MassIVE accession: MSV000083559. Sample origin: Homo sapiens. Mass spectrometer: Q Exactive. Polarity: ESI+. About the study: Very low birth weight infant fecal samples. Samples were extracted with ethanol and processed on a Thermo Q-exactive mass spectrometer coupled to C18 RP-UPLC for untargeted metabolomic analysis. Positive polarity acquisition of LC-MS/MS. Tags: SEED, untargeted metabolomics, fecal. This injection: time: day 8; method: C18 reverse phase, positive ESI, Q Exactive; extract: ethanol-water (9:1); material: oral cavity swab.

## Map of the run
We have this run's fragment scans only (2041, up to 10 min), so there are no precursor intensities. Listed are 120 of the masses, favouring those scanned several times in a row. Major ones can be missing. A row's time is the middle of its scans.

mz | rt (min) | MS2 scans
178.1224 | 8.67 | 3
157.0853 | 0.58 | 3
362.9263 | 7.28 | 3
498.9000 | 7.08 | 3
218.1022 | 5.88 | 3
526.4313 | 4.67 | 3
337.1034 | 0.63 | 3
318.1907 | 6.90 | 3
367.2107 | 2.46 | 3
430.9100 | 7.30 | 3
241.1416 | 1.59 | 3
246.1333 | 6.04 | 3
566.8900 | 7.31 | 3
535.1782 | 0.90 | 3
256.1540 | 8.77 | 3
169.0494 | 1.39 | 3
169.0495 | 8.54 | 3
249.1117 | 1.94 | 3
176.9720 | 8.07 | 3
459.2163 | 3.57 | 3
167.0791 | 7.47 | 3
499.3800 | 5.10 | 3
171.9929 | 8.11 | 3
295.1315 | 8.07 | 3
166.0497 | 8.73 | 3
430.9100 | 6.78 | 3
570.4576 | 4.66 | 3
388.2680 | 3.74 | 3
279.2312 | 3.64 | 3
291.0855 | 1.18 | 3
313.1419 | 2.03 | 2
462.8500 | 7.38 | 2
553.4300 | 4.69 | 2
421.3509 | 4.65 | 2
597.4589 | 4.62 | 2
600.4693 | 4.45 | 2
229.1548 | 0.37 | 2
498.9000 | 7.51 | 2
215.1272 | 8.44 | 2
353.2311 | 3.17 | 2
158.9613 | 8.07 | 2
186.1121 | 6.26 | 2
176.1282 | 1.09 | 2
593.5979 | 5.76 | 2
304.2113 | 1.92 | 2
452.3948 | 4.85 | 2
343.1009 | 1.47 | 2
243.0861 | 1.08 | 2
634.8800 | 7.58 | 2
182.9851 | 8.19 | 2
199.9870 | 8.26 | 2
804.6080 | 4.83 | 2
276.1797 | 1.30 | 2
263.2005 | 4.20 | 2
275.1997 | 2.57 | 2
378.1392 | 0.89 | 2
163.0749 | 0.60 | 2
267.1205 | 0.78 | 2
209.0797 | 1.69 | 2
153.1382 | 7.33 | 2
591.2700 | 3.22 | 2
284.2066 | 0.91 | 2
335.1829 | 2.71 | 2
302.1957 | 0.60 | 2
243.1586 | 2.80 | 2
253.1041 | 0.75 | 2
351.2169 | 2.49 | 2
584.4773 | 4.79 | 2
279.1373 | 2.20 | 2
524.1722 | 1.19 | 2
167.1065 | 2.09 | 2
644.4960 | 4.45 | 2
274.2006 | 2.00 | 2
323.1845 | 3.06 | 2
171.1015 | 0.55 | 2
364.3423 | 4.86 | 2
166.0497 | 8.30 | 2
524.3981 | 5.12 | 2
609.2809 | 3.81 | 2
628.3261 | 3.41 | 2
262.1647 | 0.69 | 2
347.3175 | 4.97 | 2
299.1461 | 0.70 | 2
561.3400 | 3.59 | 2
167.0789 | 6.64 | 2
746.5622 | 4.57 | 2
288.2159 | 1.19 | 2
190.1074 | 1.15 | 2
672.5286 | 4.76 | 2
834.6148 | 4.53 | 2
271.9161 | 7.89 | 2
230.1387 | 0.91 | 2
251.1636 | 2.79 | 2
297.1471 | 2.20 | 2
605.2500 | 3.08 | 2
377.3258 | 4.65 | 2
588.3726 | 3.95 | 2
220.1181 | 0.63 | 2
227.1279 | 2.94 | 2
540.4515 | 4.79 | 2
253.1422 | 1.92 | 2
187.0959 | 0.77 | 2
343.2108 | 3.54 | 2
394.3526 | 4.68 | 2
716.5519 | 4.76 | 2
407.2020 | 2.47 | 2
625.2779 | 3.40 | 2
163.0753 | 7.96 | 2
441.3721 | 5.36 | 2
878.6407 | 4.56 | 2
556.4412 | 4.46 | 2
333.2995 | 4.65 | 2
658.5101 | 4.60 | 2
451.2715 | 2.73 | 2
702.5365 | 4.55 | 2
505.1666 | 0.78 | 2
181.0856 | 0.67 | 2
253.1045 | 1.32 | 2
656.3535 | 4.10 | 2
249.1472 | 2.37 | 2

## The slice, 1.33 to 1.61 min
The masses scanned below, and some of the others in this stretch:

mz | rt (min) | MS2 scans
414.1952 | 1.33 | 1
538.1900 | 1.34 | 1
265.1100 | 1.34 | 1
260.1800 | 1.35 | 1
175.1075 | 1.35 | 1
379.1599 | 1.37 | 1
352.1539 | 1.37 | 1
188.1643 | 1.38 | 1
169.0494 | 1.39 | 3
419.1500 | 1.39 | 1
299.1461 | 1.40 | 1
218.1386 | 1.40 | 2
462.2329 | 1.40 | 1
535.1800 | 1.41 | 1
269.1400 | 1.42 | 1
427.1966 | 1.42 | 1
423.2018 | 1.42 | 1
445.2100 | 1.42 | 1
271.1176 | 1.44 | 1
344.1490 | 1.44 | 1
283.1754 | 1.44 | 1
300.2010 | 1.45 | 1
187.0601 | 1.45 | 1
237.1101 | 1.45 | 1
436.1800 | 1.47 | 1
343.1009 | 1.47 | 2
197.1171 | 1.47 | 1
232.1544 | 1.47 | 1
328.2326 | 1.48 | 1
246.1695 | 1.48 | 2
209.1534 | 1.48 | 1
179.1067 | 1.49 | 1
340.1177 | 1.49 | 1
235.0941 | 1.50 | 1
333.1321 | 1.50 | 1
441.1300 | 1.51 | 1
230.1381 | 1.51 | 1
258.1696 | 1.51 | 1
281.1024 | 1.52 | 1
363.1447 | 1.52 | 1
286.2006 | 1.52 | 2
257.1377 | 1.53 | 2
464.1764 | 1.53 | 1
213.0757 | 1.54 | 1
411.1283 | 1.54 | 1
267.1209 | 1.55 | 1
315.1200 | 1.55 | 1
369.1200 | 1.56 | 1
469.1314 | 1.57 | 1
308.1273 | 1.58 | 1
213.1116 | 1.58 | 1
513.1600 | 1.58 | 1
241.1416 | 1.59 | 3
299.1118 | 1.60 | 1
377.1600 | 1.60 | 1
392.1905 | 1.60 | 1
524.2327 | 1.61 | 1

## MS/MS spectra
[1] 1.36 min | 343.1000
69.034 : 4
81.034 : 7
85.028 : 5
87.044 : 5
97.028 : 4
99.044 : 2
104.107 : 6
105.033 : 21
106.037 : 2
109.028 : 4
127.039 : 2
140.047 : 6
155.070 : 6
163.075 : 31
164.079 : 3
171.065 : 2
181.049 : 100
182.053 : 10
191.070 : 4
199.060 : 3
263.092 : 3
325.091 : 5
Neutral losses: C6H10O5 to 181.049. [M+H-H2O]+ of C15H20O10; a weak lead is COc1cc(C(=O)OCC2OC(O)C(O)C(O)C2O)cc(OC)c1O or something close to it. Estimated probability 0.55.

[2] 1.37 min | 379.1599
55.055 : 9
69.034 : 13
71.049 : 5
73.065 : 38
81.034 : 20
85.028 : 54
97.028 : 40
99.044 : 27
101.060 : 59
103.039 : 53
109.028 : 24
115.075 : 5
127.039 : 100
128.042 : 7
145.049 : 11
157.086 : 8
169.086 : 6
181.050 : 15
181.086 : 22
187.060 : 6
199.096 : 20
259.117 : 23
The ion is C16H27O10+. Estimated probability 0.97.

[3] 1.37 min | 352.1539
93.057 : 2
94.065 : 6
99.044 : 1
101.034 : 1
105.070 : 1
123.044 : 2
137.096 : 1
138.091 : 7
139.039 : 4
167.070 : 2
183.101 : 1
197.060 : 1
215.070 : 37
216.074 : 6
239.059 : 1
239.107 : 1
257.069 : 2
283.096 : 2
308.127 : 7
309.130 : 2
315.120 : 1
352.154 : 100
Assigned product ions: 308.127 C19H18NO3+, 215.070 C13H11O3+, 138.091 C8H12NO+. Best ion formula, uncertain: C21H22NO4+. Estimated probability 0.68.

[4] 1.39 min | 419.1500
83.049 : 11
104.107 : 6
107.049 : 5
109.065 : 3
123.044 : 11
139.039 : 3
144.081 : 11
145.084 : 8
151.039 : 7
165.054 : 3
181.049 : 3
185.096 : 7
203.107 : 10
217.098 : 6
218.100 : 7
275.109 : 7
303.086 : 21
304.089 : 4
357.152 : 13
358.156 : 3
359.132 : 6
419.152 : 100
Neutral losses: C2H4O2 to 359.132. Ranked ion formulas (unconfirmed): C20H21F2N4O4+, score 0.67. If right, neutral C20H20F2N4O4, [M+H]+. If C20H21F2N4O4+: fragment formulas: 357.152 C19H19F2N4O+, 303.086 C17H11N4O2+. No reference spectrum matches.

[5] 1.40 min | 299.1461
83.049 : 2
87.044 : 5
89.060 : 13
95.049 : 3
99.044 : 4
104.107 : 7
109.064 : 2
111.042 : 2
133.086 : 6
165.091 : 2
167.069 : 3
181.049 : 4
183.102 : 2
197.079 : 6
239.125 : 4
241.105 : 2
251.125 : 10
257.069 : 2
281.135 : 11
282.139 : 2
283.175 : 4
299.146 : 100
Neutral losses: H2O to 281.135, C2H4O2 to 239.125. Likely formula C13H24O6 ([M+Na]+, ion C13H24NaO6+). Estimated probability 0.88.

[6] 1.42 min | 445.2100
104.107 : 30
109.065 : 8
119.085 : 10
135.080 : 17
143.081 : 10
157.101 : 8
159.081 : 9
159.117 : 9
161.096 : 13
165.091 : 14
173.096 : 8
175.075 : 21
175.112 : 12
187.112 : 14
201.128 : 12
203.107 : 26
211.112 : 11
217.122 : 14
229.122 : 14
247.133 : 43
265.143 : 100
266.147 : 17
Likely formula C21H32O10 ([M+H]+, ion C21H33O10+). Estimated probability 0.96.
Chance of each structure for C21H32O10 [M+H]+:
- 46% dihydrophaseic acid 4-O-glucoside, CC(C=CC1(O)C2(C)COC1(C)CC(OC1OC(CO)C(O)C(O)C1O)C2)=CC(=O)O
- 5% CC1C2(OC3OC(CO)C(O)C(O)C3O)CC34CC(=O)OC3(CC(O)C4C)C1(C)CO2
- 49% not listed

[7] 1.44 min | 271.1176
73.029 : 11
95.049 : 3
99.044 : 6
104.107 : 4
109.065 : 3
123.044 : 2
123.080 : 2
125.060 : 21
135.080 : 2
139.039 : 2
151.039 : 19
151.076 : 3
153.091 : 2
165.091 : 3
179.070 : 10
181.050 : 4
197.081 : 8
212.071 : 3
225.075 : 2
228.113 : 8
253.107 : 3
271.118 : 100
Neutral losses: H2O to 253.107, C6H10O4 to 125.060, C6H10O5 to 109.065. Best ion formula, uncertain: C13H19O6+. This scan alone may not settle the call. Estimated probability 0.74.
Chance of each structure for C13H18O6 [M+H]+:
- 19% COC(=O)C1=COC(C)C(C=O)C1CC1OCCO1
- 81% not listed

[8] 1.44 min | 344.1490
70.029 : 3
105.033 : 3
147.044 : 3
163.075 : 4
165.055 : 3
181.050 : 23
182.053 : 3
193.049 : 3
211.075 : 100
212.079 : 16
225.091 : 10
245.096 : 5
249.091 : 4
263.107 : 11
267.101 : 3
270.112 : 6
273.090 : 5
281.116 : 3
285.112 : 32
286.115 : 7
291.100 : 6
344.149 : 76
Best ion formula, uncertain: C19H22NO5+. Estimated probability 0.84.

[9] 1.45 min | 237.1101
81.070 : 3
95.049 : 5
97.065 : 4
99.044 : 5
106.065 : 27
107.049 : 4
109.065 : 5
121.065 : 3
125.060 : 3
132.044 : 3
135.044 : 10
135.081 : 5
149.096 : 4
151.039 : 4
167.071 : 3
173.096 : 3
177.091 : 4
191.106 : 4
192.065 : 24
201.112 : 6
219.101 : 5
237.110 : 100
Neutral losses: H2O to 219.101, CH2O2 to 191.106. Best ion formula, uncertain: C11H18NaO4+. This scan alone may not settle the call.

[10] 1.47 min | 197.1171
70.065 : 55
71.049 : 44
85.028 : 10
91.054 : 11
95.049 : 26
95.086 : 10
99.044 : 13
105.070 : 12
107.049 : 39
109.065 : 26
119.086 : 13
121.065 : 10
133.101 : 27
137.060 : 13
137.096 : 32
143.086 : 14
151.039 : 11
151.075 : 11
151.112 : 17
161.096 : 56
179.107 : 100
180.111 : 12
Neutral losses: H2O to 179.107, 2 H2O to 161.096, C2H4O2 to 137.096, CH2O2 + H2O to 133.101. Small ions: 133.101 C10H13+, 119.086 C9H11+, 105.070 C8H9+, 91.054 C7H7+, 85.028 C4H5O2+. No formula scored well. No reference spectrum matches.

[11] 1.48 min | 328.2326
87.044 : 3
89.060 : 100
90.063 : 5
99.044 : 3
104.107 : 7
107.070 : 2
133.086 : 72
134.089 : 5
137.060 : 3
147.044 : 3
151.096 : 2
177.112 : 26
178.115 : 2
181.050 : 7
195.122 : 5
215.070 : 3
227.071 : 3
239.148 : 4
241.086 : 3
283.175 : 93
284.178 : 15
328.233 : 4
Neutral losses: C2H7N to 283.175. Tentatively CCOCCOCCOCCOCCOCCOCCO (C14H30O7, [M+NH4]+). Estimated probability 0.61.
Chance of each structure for C14H30O7 [M+NH4]+:
- 61% CCOCCOCCOCCOCCOCCOCCO
- 39% not listed

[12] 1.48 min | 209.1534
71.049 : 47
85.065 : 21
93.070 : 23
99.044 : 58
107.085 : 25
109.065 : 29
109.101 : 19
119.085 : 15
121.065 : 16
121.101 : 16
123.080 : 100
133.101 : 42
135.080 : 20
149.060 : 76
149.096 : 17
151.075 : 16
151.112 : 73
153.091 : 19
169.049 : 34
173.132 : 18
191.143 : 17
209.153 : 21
Neutral losses: H2O to 191.143, 2 H2O to 173.132, C4H8 to 153.091. Likely formula C13H20O2 ([M+H]+, ion C13H21O2+). Estimated probability 0.78.
Chance of each structure for C13H20O2 [M+H]+:
- 12% CC(=O)C=CC12OC1(C)CCCC2(C)C
- 9% 3,5,5-trimethyl-4-(3-oxobutyl)cyclohex-2-en-1-one, CC(=O)CCC1C(C)=CC(=O)CC1(C)C
- 79% not listed

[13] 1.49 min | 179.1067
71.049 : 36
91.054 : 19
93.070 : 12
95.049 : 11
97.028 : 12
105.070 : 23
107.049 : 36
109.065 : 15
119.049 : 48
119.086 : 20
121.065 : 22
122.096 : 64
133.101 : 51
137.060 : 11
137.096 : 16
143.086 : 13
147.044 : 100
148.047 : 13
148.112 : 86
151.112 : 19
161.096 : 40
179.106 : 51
Neutral losses: H2O to 161.096, CO to 151.112, CH2O2 to 133.101, C2H4O2 to 119.086. Assigned product ions: 161.096 C11H13O+, 133.101 C10H13+, 119.049 C8H7O+, 107.049 C7H7O+, 105.070 C8H9+, 71.049 C4H7O+. The ion is C11H15O2+. Estimated probability 0.99.

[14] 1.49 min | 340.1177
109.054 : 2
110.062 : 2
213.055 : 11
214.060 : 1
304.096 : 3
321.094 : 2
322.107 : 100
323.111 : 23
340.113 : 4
Neutral losses: H2O to 322.107. Likely formula C19H17NO5 ([M+H]+, ion C19H18NO5+). Estimated probability 0.89.

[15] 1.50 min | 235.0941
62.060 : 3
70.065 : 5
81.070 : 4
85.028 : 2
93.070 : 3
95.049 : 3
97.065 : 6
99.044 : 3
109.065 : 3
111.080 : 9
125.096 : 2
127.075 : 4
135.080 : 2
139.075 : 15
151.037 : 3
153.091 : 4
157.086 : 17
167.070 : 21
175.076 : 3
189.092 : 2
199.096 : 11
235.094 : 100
Small ions: 93.070 C7H9+, 85.028 C4H5O2+, 81.070 C6H9+, 70.065 C4H8N+, 62.060 C2H8NO+. Often a marker: 70.065 (proline immonium); isomers are possible. No formula scored well. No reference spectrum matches.

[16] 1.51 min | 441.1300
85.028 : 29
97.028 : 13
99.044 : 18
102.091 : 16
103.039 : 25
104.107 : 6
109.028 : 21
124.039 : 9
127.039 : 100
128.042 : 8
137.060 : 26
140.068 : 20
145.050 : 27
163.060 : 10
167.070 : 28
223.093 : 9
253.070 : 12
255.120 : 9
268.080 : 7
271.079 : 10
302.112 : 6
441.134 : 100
Small ions: 104.107 C5H14NO+, 103.039 C4H7O3+, 85.028 C4H5O2+. No formula scored well. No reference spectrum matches.

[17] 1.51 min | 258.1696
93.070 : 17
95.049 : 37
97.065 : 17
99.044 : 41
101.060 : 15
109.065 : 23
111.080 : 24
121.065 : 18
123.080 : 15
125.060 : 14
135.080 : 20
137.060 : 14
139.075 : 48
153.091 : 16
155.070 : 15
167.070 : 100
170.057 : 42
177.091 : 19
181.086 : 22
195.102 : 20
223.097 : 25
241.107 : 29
Assigned product ions: 139.075 C8H11O2+, 99.044 C5H7O2+. Likely formula C13H20O4 ([M+NH4]+, ion C13H24NO4+). Estimated probability 0.84.

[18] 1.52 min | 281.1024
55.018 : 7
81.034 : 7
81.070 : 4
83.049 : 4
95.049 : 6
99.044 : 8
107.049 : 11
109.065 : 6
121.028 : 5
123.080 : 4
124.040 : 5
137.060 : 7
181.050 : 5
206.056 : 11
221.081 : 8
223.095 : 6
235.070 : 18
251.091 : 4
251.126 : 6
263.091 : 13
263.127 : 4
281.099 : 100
Neutral losses: H2O to 263.091, CH2O to 251.091, C2H4O2 to 221.081. Assigned product ions: 263.091 C14H15O5+, 107.049 C7H7O+, 99.044 C5H7O2+. Best ion formula, uncertain: C14H17O6+. Estimated probability 0.60.
Chance of each structure for C14H16O6 [M+H]+:
- 6% COc1ccc(C2OCC3OC(=O)CC(O)C3O2)cc1
- 5% COc1cc(OC)c2c(c1)OC1OC(OC(C)=O)CC21
- 89% not listed

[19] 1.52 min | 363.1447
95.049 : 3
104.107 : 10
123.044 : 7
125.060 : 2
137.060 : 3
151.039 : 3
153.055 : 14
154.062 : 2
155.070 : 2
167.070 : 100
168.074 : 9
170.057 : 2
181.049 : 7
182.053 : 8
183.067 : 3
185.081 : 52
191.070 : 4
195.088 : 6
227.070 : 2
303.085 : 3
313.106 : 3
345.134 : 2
Likely formula C19H22O7 ([M+H]+, ion C19H23O7+). Estimated probability 0.94.

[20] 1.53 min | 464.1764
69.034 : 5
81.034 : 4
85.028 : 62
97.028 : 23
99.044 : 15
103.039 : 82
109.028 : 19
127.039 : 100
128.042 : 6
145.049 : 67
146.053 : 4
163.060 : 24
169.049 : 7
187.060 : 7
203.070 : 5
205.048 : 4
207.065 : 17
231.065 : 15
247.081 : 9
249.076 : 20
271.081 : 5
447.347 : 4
[M+NH4]+ of C19H26O12; a weak lead is COc1cc(OC2OC(COC(=O)CC(C)(O)CC(=O)O)C(O)C(O)C2O)ccc1O or something close to it. Estimated probability 0.51.
Chance of each structure for C19H26O12 [M+NH4]+:
- 28% COc1cc(OC2OC(COC(=O)CC(C)(O)CC(=O)O)C(O)C(O)C2O)ccc1O
- 72% not listed

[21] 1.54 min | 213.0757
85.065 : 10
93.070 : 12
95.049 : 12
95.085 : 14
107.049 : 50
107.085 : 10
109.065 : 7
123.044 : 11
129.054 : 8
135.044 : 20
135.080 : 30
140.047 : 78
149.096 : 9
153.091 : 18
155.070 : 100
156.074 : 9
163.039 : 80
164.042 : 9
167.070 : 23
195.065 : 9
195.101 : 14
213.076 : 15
Neutral losses: CH2O2 to 167.070. Tentatively Danielone, COc1cc(C(=O)CO)cc(OC)c1O (C10H12O5, [M+H]+). Estimated probability 0.65.
Chance of each structure for C10H12O5 [M+H]+:
- 65% Danielone, COc1cc(C(=O)CO)cc(OC)c1O
- 35% not listed

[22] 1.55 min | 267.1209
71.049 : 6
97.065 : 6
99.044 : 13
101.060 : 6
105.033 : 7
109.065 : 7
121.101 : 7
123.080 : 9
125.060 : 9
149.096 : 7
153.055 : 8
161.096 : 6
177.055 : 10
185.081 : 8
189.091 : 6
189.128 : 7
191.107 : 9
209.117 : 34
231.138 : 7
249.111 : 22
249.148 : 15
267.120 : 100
Neutral losses: H2O to 249.111. Best ion formula, uncertain: C12H20NaO5+. This scan alone may not settle the call. Estimated probability 0.79.

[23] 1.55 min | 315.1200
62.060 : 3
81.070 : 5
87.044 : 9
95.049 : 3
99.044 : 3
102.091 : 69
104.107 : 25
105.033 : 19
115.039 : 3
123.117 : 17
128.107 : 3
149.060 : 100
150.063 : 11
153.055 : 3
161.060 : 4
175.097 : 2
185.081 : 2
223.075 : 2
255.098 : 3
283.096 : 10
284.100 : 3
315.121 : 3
[M+H]+ of C18H18O5, probably Diethylene glycol dibenzoate, O=C(OCCOCCOC(=O)c1ccccc1)c1ccccc1. Estimated probability 0.85.
Chance of each structure for C18H18O5 [M+H]+:
- 85% Diethylene glycol dibenzoate, O=C(OCCOCCOC(=O)c1ccccc1)c1ccccc1
- 15% not listed

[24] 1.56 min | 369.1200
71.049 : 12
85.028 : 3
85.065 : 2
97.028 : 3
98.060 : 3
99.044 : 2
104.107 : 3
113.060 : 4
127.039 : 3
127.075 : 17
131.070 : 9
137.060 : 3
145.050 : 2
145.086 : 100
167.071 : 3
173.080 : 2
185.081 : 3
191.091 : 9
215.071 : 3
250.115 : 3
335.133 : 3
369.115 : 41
Ranked ion formulas (unconfirmed): C18H17N4O5+, score 0.08. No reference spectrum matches.

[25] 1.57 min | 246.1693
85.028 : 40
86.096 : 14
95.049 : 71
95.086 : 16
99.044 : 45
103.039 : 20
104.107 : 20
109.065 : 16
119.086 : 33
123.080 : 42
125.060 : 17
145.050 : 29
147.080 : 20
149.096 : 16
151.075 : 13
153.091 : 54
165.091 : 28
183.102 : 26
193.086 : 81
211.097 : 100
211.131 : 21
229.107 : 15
Neutral losses: H2O + NH3 to 211.131. The ion is C12H24NO4+. Estimated probability 1.00.

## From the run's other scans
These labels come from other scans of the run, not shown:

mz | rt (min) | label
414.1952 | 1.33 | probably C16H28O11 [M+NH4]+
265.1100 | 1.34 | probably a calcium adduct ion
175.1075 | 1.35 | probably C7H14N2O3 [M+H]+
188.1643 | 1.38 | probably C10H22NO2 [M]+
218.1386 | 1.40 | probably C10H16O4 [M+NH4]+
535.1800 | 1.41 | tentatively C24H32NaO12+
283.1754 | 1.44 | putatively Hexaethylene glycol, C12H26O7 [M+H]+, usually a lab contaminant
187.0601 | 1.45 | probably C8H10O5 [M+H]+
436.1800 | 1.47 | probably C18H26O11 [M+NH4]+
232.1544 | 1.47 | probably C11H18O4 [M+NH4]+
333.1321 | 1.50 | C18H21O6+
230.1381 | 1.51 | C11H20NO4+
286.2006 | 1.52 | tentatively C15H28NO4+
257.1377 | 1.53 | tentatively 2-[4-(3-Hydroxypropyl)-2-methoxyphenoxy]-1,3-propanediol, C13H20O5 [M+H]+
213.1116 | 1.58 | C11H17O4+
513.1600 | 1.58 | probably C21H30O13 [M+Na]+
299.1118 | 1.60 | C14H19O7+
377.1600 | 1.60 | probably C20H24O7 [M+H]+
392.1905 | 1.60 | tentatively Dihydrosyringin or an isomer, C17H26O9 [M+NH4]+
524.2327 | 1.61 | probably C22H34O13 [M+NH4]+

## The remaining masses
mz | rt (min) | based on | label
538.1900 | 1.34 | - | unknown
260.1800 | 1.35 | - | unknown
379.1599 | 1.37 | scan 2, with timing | probably [M+H-H2O]+ of the molecule that gives 414.1952 (C16H28O11)
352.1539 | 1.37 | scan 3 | tentatively C21H22NO4+
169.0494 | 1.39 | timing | probably [M+H-H2O]+ of the molecule that gives 187.0601 (C8H10O5)
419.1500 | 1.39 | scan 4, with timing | probably [M+Na]+ of the molecule that gives 414.1952 (C16H28O11)
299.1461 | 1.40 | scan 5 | probably C13H24O6 [M+Na]+
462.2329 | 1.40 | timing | probably [M+NH4]+ of the molecule that gives 445.2100 (C21H32O10)
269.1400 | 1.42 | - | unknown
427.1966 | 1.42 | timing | probably [M+H-H2O]+ of the molecule that gives 445.2100 (C21H32O10)
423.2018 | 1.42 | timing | probably [2M+Na]+ of the molecule that gives 218.1386 (C10H16O4)
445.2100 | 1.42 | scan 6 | probably C21H32O10 [M+H]+
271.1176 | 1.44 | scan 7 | tentatively C13H19O6+
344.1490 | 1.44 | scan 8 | tentatively C19H22NO5+
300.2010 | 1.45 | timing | probably [M+NH4]+ of the molecule that gives 283.1754 (putatively Hexaethylene glycol), usually a lab contaminant
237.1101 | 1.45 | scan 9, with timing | probably [M+Na]+ of the molecule that gives 232.1544 (C11H18O4)
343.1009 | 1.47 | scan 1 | tentatively COc1cc(C(=O)OCC2OC(O)C(O)C(O)C2O)cc(OC)c1O or an isomer, C15H20O10 [M+H-H2O]+
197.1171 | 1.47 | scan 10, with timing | probably [M+H-H2O]+ of the molecule that gives 232.1544 (C11H18O4)
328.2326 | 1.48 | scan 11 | tentatively CCOCCOCCOCCOCCOCCOCCO, C14H30O7 [M+NH4]+, usually a lab contaminant
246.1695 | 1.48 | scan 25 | C12H24NO4+
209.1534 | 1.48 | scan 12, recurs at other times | probably C13H20O2 [M+H]+ (perhaps background, or a peak's tail)
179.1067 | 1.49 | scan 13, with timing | probably [M+H-2H2O]+ of the molecule that gives 232.1544 (C11H18O4)
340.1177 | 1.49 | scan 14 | probably C19H17NO5 [M+H]+
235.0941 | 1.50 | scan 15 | unknown
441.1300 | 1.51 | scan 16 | unknown
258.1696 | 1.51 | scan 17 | probably C13H20O4 [M+NH4]+
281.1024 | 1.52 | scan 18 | tentatively C14H17O6+
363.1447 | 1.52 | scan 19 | probably C19H22O7 [M+H]+
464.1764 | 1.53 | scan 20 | tentatively COc1cc(OC2OC(COC(=O)CC(C)(O)CC(=O)O)C(O)C(O)C2O)ccc1O or an isomer, C19H26O12 [M+NH4]+
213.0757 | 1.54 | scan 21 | tentatively Danielone, C10H12O5 [M+H]+
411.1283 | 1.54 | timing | probably [M+H-2H2O]+ of the molecule that gives 464.1764 (C19H26O12)
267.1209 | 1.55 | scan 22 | tentatively C12H20NaO5+
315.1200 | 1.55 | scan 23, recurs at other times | likely Diethylene glycol dibenzoate, C18H18O5 [M+H]+, usually a lab contaminant (perhaps background, or a peak's tail)
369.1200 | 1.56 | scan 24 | unknown
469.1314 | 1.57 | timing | probably [M+Na]+ of the molecule that gives 464.1764 (C19H26O12)
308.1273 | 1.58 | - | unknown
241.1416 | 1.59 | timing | probably [M+H]+ of the molecule that gives 258.1696 (C13H20O4)

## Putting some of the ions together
- At 1.33 min, 3 masses probably come from one molecule, C16H28O11: 414.1952 [M+NH4]+, 419.1500 [M+Na]+ and 379.1599 [M+H-H2O]+.
- At 1.40 min, 2 masses probably come from one molecule, C10H16O4: 218.1386 [M+NH4]+ and 423.2018 [2M+Na]+.
- At 1.42 min, 3 masses probably come from one molecule, C21H32O10: 445.2100 [M+H]+, 462.2329 [M+NH4]+ and 427.1966 [M+H-H2O]+.
- At 1.44 min, 2 masses probably come from one molecule, putatively Hexaethylene glycol (C12H26O7), usually a lab contaminant: 283.1754 [M+H]+ and 300.2010 [M+NH4]+.
- At 1.45 min, 2 masses probably come from one molecule, C8H10O5: 187.0601 [M+H]+ and 169.0494 [M+H-H2O]+.
- At 1.47 min, 4 masses probably come from one molecule, C11H18O4: 232.1544 [M+NH4]+, 237.1101 [M+Na]+, 197.1171 [M+H-H2O]+ and 179.1067 [M+H-2H2O]+.
- At 1.51 min, 2 masses probably come from one molecule, C13H20O4: 258.1696 [M+NH4]+ and 241.1416 [M+H]+.
- At 1.53 min, 3 masses probably come from one molecule, tentatively COc1cc(OC2OC(COC(=O)CC(C)(O)CC(=O)O)C(O)C(O)C2O)ccc1O or an isomer (C19H26O12): 464.1764 [M+NH4]+, 469.1314 [M+Na]+ and 411.1283 [M+H-2H2O]+.